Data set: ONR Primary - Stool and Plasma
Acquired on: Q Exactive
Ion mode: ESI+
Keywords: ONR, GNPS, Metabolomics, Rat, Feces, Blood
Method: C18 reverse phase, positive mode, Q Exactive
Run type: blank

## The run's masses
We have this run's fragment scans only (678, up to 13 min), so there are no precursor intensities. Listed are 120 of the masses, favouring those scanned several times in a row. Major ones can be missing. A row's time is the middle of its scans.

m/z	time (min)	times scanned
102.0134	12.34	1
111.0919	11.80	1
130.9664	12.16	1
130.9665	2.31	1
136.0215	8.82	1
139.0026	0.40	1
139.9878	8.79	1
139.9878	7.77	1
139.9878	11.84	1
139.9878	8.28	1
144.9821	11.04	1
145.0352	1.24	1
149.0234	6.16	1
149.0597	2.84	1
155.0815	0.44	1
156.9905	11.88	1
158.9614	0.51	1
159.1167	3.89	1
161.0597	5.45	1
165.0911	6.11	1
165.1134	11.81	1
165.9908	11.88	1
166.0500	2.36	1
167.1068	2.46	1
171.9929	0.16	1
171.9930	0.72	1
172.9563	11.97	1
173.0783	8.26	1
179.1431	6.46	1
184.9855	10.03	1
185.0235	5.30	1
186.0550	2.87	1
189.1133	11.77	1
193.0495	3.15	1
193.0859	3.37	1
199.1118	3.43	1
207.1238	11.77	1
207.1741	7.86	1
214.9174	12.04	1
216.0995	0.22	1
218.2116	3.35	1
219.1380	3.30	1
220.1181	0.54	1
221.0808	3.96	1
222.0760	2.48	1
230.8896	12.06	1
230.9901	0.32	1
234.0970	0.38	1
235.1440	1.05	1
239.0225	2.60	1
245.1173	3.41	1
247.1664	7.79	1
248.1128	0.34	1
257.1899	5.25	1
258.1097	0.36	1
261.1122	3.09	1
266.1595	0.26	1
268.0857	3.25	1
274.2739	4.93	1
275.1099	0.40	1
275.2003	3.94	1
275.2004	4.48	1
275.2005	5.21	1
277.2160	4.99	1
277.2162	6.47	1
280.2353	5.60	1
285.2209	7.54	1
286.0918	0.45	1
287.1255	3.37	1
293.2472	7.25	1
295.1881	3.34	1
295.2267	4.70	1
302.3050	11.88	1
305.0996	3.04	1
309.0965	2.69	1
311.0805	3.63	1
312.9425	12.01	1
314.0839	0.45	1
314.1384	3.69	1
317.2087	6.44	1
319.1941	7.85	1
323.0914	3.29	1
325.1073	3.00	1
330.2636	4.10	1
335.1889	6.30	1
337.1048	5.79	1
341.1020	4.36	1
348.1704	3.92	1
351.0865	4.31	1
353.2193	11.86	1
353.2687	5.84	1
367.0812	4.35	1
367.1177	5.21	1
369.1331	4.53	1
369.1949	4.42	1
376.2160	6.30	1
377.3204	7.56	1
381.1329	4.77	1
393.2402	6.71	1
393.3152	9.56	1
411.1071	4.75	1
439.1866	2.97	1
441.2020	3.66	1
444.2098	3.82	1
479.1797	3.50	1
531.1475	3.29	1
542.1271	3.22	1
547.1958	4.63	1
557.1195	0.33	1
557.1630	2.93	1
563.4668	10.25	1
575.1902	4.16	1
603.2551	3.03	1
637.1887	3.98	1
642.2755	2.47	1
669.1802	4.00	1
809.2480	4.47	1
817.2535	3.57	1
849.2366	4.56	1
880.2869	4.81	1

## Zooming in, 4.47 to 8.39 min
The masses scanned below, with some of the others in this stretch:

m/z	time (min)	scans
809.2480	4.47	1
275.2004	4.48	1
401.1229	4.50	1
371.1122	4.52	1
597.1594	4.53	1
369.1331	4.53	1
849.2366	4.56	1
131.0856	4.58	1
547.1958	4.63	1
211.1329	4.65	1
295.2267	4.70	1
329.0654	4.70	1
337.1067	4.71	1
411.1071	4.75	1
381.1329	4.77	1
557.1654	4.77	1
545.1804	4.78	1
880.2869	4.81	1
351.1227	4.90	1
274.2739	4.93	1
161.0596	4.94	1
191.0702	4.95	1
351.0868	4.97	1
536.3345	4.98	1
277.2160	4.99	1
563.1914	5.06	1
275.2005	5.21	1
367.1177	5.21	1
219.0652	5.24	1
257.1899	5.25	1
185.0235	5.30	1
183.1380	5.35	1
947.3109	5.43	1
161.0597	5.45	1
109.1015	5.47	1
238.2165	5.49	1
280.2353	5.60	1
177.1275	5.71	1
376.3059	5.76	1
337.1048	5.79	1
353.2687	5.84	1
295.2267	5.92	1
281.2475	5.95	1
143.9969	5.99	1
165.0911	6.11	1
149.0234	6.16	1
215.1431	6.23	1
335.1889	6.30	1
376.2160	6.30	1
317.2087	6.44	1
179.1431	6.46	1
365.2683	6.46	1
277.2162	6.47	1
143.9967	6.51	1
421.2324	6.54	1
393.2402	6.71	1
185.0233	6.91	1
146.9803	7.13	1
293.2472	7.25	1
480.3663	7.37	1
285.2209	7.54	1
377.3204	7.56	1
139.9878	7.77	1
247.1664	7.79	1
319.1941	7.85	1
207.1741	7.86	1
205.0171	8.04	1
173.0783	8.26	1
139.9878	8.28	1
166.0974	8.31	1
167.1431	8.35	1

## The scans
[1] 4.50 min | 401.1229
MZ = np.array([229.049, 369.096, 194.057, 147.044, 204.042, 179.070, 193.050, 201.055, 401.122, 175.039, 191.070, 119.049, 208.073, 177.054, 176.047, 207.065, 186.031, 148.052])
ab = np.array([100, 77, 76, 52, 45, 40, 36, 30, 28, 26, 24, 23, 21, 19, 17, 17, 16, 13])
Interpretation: Ion C21H21O8+, likely [M+H]+ of C21H20O8; structure open. (p = 0.81).
Annotated peaks:
401.122 = C21H21O8+ precursor
229.049 = C13H9O4+
208.073 = C11H12O4+•
207.065 = C11H11O4+
204.042 = C11H8O4+•
201.055 = C12H9O3+
194.057 = C10H10O4+•
193.050 = C10H9O4+
191.070 = C11H11O3+
186.031 = C11H6O3+•
179.070 = C10H11O3+
177.054 = C10H9O3+
176.047 = C10H8O3+•
175.039 = C10H7O3+
148.052 = C9H8O2+•
147.044 = C9H7O2+
119.049 = C8H7O+
Candidates for C21H20O8 [M+H]+, with the chance of each:
COc1cc(C=CC(=O)CC(=O)C=Cc2cc(O)c(O)c(OC)c2)cc(O)c1O, p=22%
not listed, p=78%

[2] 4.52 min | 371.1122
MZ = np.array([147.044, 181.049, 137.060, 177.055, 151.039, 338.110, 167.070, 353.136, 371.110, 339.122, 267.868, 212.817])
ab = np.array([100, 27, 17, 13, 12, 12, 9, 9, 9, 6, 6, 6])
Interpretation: Ion C20H19O7+, likely [M+H]+ of C20H18O7; structure open. (p = 0.92). Likely class: Cinnamic acids and derivatives.
Annotated peaks:
371.110 = C20H19O7+ precursor
181.049 = C9H9O4+
177.055 = C10H9O3+
167.070 = C9H11O3+
151.039 = C8H7O3+
147.044 = C9H7O2+
137.060 = C8H9O2+

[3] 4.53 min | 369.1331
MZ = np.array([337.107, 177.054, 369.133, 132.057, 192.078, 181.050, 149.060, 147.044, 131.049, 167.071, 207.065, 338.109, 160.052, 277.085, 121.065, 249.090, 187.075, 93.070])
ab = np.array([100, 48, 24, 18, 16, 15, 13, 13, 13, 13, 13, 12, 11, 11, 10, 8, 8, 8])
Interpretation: The ion is C21H21O6+. (p = 0.98).
Annotated peaks:
369.133 = C21H21O6+ precursor
337.107 = C20H17O5+ (CH4O lost)
207.065 = C11H11O4+
192.078 = C11H12O3+•
187.075 = C12H11O2+
181.050 = C9H9O4+
177.054 = C10H9O3+
167.071 = C9H11O3+
160.052 = C10H8O2+•
149.060 = C9H9O2+
147.044 = C9H7O2+
132.057 = C9H8O+•
131.049 = C9H7O+
121.065 = C8H9O+
93.070 = C7H9+

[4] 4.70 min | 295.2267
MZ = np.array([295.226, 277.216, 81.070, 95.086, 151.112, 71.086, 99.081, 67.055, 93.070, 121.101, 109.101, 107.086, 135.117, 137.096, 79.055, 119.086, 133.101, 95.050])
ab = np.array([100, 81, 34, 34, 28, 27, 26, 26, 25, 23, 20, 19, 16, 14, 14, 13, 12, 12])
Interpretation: The ion is C18H31O3+. (p = 1.00).
Annotated peaks:
295.226 = C18H31O3+ precursor
151.112 = C10H15O+
137.096 = C9H13O+
135.117 = C10H15+
133.101 = C10H13+
121.101 = C9H13+
119.086 = C9H11+
109.101 = C8H13+
107.086 = C8H11+
99.081 = C6H11O+
95.086 = C7H11+
95.050 = C6H7O+
93.070 = C7H9+
81.070 = C6H9+
79.055 = C6H7+
71.086 = C5H11+
67.055 = C5H7+

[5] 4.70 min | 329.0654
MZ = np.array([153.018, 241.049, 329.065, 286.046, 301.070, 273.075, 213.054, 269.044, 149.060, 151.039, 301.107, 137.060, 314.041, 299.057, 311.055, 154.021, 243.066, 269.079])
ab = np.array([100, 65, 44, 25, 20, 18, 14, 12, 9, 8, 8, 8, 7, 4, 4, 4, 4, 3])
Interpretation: The ion is C17H13O7+. (p = 1.00).
Annotated peaks:
329.065 = C17H13O7+ precursor
311.055 = C17H11O6+ (H2O lost)
301.070 = C16H13O6+ (CO lost)
273.075 = C15H13O5+ (C2O2 lost)
269.044 = C15H9O5+ (C2H4O2 lost)
243.066 = C14H11O4+ (C3H2O3 lost)
213.054 = C13H9O3+
153.018 = C7H5O4+
151.039 = C8H7O3+
149.060 = C9H9O2+

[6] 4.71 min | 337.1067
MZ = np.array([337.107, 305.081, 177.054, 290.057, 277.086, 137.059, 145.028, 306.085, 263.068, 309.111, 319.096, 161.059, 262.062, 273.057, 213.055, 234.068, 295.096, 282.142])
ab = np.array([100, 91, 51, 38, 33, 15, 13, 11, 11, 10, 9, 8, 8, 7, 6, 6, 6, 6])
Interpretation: The ion is C20H17O5+. (p = 1.00).
Annotated peaks:
337.107 = C20H17O5+ precursor
305.081 = C19H13O4+ (CH4O lost)
290.057 = C18H10O4+•
277.086 = C18H13O3+ (C2H4O2 lost)
213.055 = C13H9O3+
177.054 = C10H9O3+
161.059 = C10H9O2+
145.028 = C9H5O2+
137.059 = C8H9O2+
Candidates for C20H18O6 [M+H-H2O]+, with the chance of each:
COc1cc(C=C(C=O)Oc2ccc(C=CC=O)cc2OC)ccc1O, p=9%
COc1cc(C2Oc3c(OC)cc(C=CC=O)cc3C2C=O)ccc1O, p=9%
COc1cc(C=C(C=O)c2c(C=CC=O)ccc(OC)c2O)ccc1O, p=6%
not listed, p=76%

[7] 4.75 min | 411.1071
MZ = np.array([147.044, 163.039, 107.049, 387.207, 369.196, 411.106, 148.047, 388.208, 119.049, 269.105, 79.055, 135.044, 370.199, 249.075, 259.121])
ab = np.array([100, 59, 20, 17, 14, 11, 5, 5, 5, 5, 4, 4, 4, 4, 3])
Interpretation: Tentative composition C22H19O8+. (p = 0.53).
Annotated peaks:
411.106 = C22H19O8+ precursor
163.039 = C9H7O3+
147.044 = C9H7O2+
135.044 = C8H7O2+
119.049 = C8H7O+
107.049 = C7H7O+
79.055 = C6H7+

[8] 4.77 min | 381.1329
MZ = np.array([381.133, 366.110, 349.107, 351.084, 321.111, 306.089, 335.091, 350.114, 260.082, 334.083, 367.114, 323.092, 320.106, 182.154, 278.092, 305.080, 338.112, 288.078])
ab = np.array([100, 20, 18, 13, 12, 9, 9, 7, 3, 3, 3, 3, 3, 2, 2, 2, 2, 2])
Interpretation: The ion is C22H21O6+.

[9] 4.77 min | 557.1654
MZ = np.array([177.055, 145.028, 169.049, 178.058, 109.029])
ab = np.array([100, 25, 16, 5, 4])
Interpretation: The ion is C28H29O12+. (p = 0.91). Likely class: Cinnamic acids and derivatives.
Annotated peaks:
177.055 = C10H9O3+
169.049 = C8H9O4+
145.028 = C9H5O2+

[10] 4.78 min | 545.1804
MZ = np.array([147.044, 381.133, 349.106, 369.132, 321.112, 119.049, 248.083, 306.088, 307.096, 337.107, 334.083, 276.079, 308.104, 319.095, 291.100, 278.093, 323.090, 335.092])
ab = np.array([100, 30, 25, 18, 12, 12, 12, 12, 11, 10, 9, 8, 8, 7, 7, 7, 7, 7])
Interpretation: The ion is C31H29O9+. (p = 0.92).
Annotated peaks:
381.133 = C22H21O6+
337.107 = C20H17O5+
335.092 = C20H15O5+
321.112 = C20H17O4+
307.096 = C19H15O4+
248.083 = C17H12O2+•
147.044 = C9H7O2+
119.049 = C8H7O+

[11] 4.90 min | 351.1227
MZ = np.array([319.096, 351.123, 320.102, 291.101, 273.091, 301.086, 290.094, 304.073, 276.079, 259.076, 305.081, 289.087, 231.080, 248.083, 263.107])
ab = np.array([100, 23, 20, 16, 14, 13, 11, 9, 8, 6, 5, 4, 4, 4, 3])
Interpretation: The ion is C21H19O5+. (p = 1.00).
Annotated peaks:
351.123 = C21H19O5+ precursor
319.096 = C20H15O4+ (CH4O lost)
305.081 = C19H13O4+ (C2H6O lost)
301.086 = C20H13O3+
291.101 = C19H15O3+ (C2H4O2 lost)
290.094 = C19H14O3+•
289.087 = C19H13O3+ (C2H6O2 lost)
273.091 = C19H13O2+ (C2H6O3 lost)
259.076 = C18H11O2+ (C3H8O3 lost)
231.080 = C17H11O+

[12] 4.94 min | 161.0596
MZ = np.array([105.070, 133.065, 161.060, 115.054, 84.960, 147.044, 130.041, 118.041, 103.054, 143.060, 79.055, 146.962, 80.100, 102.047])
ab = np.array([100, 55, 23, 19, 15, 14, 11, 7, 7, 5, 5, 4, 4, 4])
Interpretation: The ion is C10H9O2+. May be an in-source fragment. (p = 1.00).
Annotated peaks:
161.060 = C10H9O2+ precursor
147.044 = C9H7O2+ (CH2 lost)
133.065 = C9H9O+ (CO lost)
130.041 = C9H6O+•
115.054 = C9H7+ (CH2O2 lost)
105.070 = C8H9+ (C2O2 lost)
103.054 = C8H7+ (C2H2O2 lost)
79.055 = C6H7+ (C4H2O2 lost)

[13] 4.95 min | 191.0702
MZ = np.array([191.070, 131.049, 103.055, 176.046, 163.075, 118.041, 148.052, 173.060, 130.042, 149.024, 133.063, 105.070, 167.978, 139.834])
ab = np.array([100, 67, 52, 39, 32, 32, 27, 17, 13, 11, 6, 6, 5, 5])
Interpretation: The ion is C11H11O3+. (p = 1.00).
Annotated peaks:
191.070 = C11H11O3+ precursor
176.046 = C10H8O3+•
173.060 = C11H9O2+ (H2O lost)
163.075 = C10H11O2+ (CO lost)
149.024 = C8H5O3+ (C3H6 lost)
148.052 = C9H8O2+•
131.049 = C9H7O+ (C2H4O2 lost)
130.042 = C9H6O+•
118.041 = C8H6O+•
105.070 = C8H9+ (C3H2O3 lost)
103.055 = C8H7+ (C3H4O3 lost)

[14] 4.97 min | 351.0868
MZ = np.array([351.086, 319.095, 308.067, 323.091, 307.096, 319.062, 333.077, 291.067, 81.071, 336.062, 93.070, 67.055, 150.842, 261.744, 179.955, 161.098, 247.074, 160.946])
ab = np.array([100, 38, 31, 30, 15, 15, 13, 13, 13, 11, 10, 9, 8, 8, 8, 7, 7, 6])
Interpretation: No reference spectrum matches. No confident formula. Precursor loses H2O to 333.077, CH4O to 319.062, CO2 to 307.096, C2H4O2 to 291.067. Low-mass fragments fit 93.070 C7H9+.

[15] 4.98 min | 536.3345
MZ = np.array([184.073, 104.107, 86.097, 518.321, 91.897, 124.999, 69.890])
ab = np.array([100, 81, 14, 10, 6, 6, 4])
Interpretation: A weak lead: LPC 18:2;O, C26H50NO8P, [M+H]+. (p = 0.95).
Annotated peaks:
184.073 = C5H15NO4P+
124.999 = C2H6O4P+
104.107 = C5H14NO+
86.097 = C5H12N+

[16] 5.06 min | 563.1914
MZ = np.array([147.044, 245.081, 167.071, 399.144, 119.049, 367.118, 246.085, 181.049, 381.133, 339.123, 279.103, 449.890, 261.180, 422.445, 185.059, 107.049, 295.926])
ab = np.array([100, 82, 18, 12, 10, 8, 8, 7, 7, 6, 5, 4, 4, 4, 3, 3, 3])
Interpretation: The ion is C31H31O10+. (p = 0.95).
Annotated peaks:
399.144 = C22H23O7+
381.133 = C22H21O6+
367.118 = C21H19O6+
339.123 = C20H19O5+
279.103 = C18H15O3+
245.081 = C14H13O4+
181.049 = C9H9O4+
167.071 = C9H11O3+
147.044 = C9H7O2+
119.049 = C8H7O+
Candidates for C31H30O10 [M+H]+, with the chance of each:
COC(=O)C=Cc1cc(OC)c2c(c1)C(COC(=O)C=Cc1ccc(O)cc1)C(c1cc(OC)c(O)c(OC)c1)O2 (in silico), p=8%
COc1cc(C=C(C=O)C(=Cc2cc(OC)c(O)c(OC)c2)COC(=O)C=Cc2ccc(O)cc2)cc(OC)c1O (in silico), p=6%
not listed, p=86%

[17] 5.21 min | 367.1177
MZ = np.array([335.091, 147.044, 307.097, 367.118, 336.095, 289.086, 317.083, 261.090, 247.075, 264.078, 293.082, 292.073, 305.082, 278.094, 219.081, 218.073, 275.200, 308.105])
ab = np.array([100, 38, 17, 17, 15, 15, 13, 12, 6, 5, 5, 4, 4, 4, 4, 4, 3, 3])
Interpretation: Ion C21H19O6+, likely [M+H]+ of C21H18O6; structure open. (p = 0.77).
Annotated peaks:
367.118 = C21H19O6+ precursor
335.091 = C20H15O5+ (CH4O lost)
307.097 = C19H15O4+ (C2H4O2 lost)
293.082 = C18H13O4+ (C3H6O2 lost)
289.086 = C19H13O3+ (C2H6O3 lost)
247.075 = C17H11O2+
147.044 = C9H7O2+

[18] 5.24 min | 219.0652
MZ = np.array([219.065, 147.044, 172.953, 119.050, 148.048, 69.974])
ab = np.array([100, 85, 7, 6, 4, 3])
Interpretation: The ion is C12H11O4+. (p = 0.99). Likely class: Cinnamic acids and derivatives.
Annotated peaks:
219.065 = C12H11O4+ precursor
147.044 = C9H7O2+ (C3H4O2 lost)
119.050 = C8H7O+

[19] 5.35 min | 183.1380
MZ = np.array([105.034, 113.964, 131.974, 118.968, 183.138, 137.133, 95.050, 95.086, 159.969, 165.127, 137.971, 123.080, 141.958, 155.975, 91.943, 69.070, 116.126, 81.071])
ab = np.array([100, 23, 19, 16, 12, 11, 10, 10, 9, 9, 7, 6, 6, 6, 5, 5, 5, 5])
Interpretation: Tentative composition C11H19O2+. Much of the strong signal is not assigned to this ion.

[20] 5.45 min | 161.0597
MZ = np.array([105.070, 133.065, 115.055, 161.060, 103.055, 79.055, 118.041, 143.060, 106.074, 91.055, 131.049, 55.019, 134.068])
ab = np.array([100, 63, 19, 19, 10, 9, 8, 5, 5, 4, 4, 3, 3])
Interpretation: The ion is C10H9O2+. (p = 1.00).
Annotated peaks:
161.060 = C10H9O2+ precursor
133.065 = C9H9O+ (CO lost)
115.055 = C9H7+ (CH2O2 lost)
105.070 = C8H9+ (C2O2 lost)
103.055 = C8H7+ (C2H2O2 lost)
91.055 = C7H7+ (C3H2O2 lost)
79.055 = C6H7+ (C4H2O2 lost)

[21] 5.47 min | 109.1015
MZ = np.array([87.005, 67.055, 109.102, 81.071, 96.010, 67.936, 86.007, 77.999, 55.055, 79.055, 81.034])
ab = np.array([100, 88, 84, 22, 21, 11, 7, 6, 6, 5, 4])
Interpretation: The ion is C8H13+. May be an in-source fragment.

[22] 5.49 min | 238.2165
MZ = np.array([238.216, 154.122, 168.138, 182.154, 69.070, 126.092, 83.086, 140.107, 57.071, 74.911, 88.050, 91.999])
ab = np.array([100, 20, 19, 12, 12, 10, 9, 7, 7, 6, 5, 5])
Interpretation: Ion C15H28NO+, likely [M+H]+ of C15H27NO; structure open. (p = 0.82).
Annotated peaks:
238.216 = C15H28NO+ precursor
182.154 = C11H20NO+ (C4H8 lost)
168.138 = C10H18NO+ (C5H10 lost)
154.122 = C9H16NO+ (C6H12 lost)
140.107 = C8H14NO+ (C7H14 lost)
126.092 = C7H12NO+
83.086 = C6H11+
69.070 = C5H9+
57.071 = C4H9+

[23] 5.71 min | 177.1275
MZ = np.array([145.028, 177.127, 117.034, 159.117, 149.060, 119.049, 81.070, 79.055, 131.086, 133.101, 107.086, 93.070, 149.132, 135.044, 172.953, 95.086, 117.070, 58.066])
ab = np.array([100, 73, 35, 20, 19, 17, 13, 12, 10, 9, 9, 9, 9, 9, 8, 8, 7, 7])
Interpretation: The ion is C12H17O+.

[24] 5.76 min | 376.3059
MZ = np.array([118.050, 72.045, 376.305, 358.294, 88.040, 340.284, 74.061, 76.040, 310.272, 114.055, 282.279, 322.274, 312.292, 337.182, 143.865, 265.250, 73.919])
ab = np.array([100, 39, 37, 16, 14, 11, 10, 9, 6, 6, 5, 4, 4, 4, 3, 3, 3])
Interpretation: Ion C20H42NO5+, likely [M+H]+ of C20H41NO5; structure open. (p = 0.99). Likely class: Carboxylic acids and derivatives.
Annotated peaks:
376.305 = C20H42NO5+ precursor
340.284 = C20H38NO3+ (2 H2O lost)
322.274 = C20H36NO2+ (3 H2O lost)
282.279 = C18H36NO+ (C2H6O4 lost)
118.050 = C4H8NO3+
114.055 = C5H8NO2+
88.040 = C3H6NO2+
76.040 = C2H6NO2+
74.061 = C3H8NO+
72.045 = C3H6NO+
Candidates for C20H41NO5 [M+H]+, with the chance of each:
CCCCCCCCCCCCCCC(O)C(O)C(CO)NCC(=O)O (in silico), p=19%
not listed, p=81%

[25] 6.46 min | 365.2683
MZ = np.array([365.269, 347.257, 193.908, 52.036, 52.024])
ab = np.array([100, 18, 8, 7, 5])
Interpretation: The ion is C22H37O4+. This scan alone may not settle the call.

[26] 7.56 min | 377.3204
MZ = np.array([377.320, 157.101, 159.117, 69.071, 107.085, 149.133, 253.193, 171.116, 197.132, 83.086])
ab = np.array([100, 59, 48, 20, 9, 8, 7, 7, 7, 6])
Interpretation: Tentative composition C28H41+. (p = 0.79).
Annotated peaks:
377.320 = C28H41+ precursor
159.117 = C12H15+
157.101 = C12H13+
149.133 = C11H17+
107.085 = C8H11+
83.086 = C6H11+
69.071 = C5H9+
Candidates for C28H44O2 [M+H-2H2O]+, with the chance of each:
CC(C)C(C)C=CC(C)C1CCC2C3=CC=C4CC(O)C(O)CC4(C)C3CCC21C, p=5%
CC1=C(C=CC2=CCCC3(C)C2CCC3C(C)C=CC(C)C(C)C)CC(O)CC1O, p=5%
not listed, p=90%

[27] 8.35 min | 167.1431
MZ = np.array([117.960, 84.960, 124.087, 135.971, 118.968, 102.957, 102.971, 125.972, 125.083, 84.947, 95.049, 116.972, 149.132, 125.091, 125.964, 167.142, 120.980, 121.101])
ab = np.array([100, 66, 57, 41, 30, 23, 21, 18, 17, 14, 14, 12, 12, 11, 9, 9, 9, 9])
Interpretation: Tentative composition C11H19O+. Much of the strong signal is not assigned to this ion.

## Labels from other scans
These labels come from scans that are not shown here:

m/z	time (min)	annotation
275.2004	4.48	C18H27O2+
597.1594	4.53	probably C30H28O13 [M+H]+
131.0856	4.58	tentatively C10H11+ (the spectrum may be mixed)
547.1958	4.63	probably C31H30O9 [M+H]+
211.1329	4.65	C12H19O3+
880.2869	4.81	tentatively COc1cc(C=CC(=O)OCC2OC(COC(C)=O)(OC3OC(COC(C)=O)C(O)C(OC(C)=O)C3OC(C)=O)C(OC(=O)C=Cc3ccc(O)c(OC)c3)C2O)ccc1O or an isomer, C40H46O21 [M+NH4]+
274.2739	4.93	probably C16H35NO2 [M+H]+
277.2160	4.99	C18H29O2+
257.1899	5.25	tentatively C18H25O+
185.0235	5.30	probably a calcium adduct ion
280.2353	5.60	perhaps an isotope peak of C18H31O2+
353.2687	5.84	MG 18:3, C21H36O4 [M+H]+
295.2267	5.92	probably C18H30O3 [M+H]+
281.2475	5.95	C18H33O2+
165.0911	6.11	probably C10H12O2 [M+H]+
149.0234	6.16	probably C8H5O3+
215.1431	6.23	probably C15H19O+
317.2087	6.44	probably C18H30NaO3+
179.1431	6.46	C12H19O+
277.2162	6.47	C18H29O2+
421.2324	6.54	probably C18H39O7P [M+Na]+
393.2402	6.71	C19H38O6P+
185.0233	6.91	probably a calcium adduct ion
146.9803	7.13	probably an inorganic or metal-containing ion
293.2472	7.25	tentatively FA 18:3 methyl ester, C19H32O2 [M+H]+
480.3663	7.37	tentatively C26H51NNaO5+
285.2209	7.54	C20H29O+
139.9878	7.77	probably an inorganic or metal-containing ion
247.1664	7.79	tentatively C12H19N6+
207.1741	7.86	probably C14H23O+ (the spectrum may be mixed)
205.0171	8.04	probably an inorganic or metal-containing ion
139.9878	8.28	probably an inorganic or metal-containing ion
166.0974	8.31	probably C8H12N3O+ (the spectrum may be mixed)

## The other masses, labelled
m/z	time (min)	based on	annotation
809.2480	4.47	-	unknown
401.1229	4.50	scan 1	probably C21H20O8 [M+H]+
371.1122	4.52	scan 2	probably C20H18O7 [M+H]+
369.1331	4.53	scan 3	C21H21O6+
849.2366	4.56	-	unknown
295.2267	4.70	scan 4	C18H31O3+
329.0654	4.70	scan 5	C17H13O7+
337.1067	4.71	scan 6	C20H17O5+
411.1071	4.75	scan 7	tentatively C22H19O8+
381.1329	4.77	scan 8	probably C22H21O6+
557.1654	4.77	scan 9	C28H29O12+
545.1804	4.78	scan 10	C31H29O9+
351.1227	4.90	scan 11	C21H19O5+
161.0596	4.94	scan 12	C10H9O2+
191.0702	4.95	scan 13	C11H11O3+
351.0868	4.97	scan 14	unknown
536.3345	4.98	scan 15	tentatively LPC 18:2;O, C26H50NO8P [M+H]+
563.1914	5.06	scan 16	C31H31O10+
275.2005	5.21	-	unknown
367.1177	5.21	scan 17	probably C21H18O6 [M+H]+
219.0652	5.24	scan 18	C12H11O4+
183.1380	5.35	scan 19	tentatively C11H19O2+ (the spectrum may be mixed)
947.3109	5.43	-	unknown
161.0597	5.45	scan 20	C10H9O2+
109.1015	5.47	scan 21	probably C8H13+
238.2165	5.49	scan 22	probably C15H27NO [M+H]+
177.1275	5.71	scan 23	probably C12H17O+
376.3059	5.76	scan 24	probably C20H41NO5 [M+H]+
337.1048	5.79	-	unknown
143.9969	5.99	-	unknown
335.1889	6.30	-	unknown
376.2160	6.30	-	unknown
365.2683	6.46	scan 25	probably C22H37O4+
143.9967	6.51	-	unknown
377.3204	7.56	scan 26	tentatively C28H41+
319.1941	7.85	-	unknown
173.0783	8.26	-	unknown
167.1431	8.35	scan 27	tentatively C11H19O+ (the spectrum may be mixed)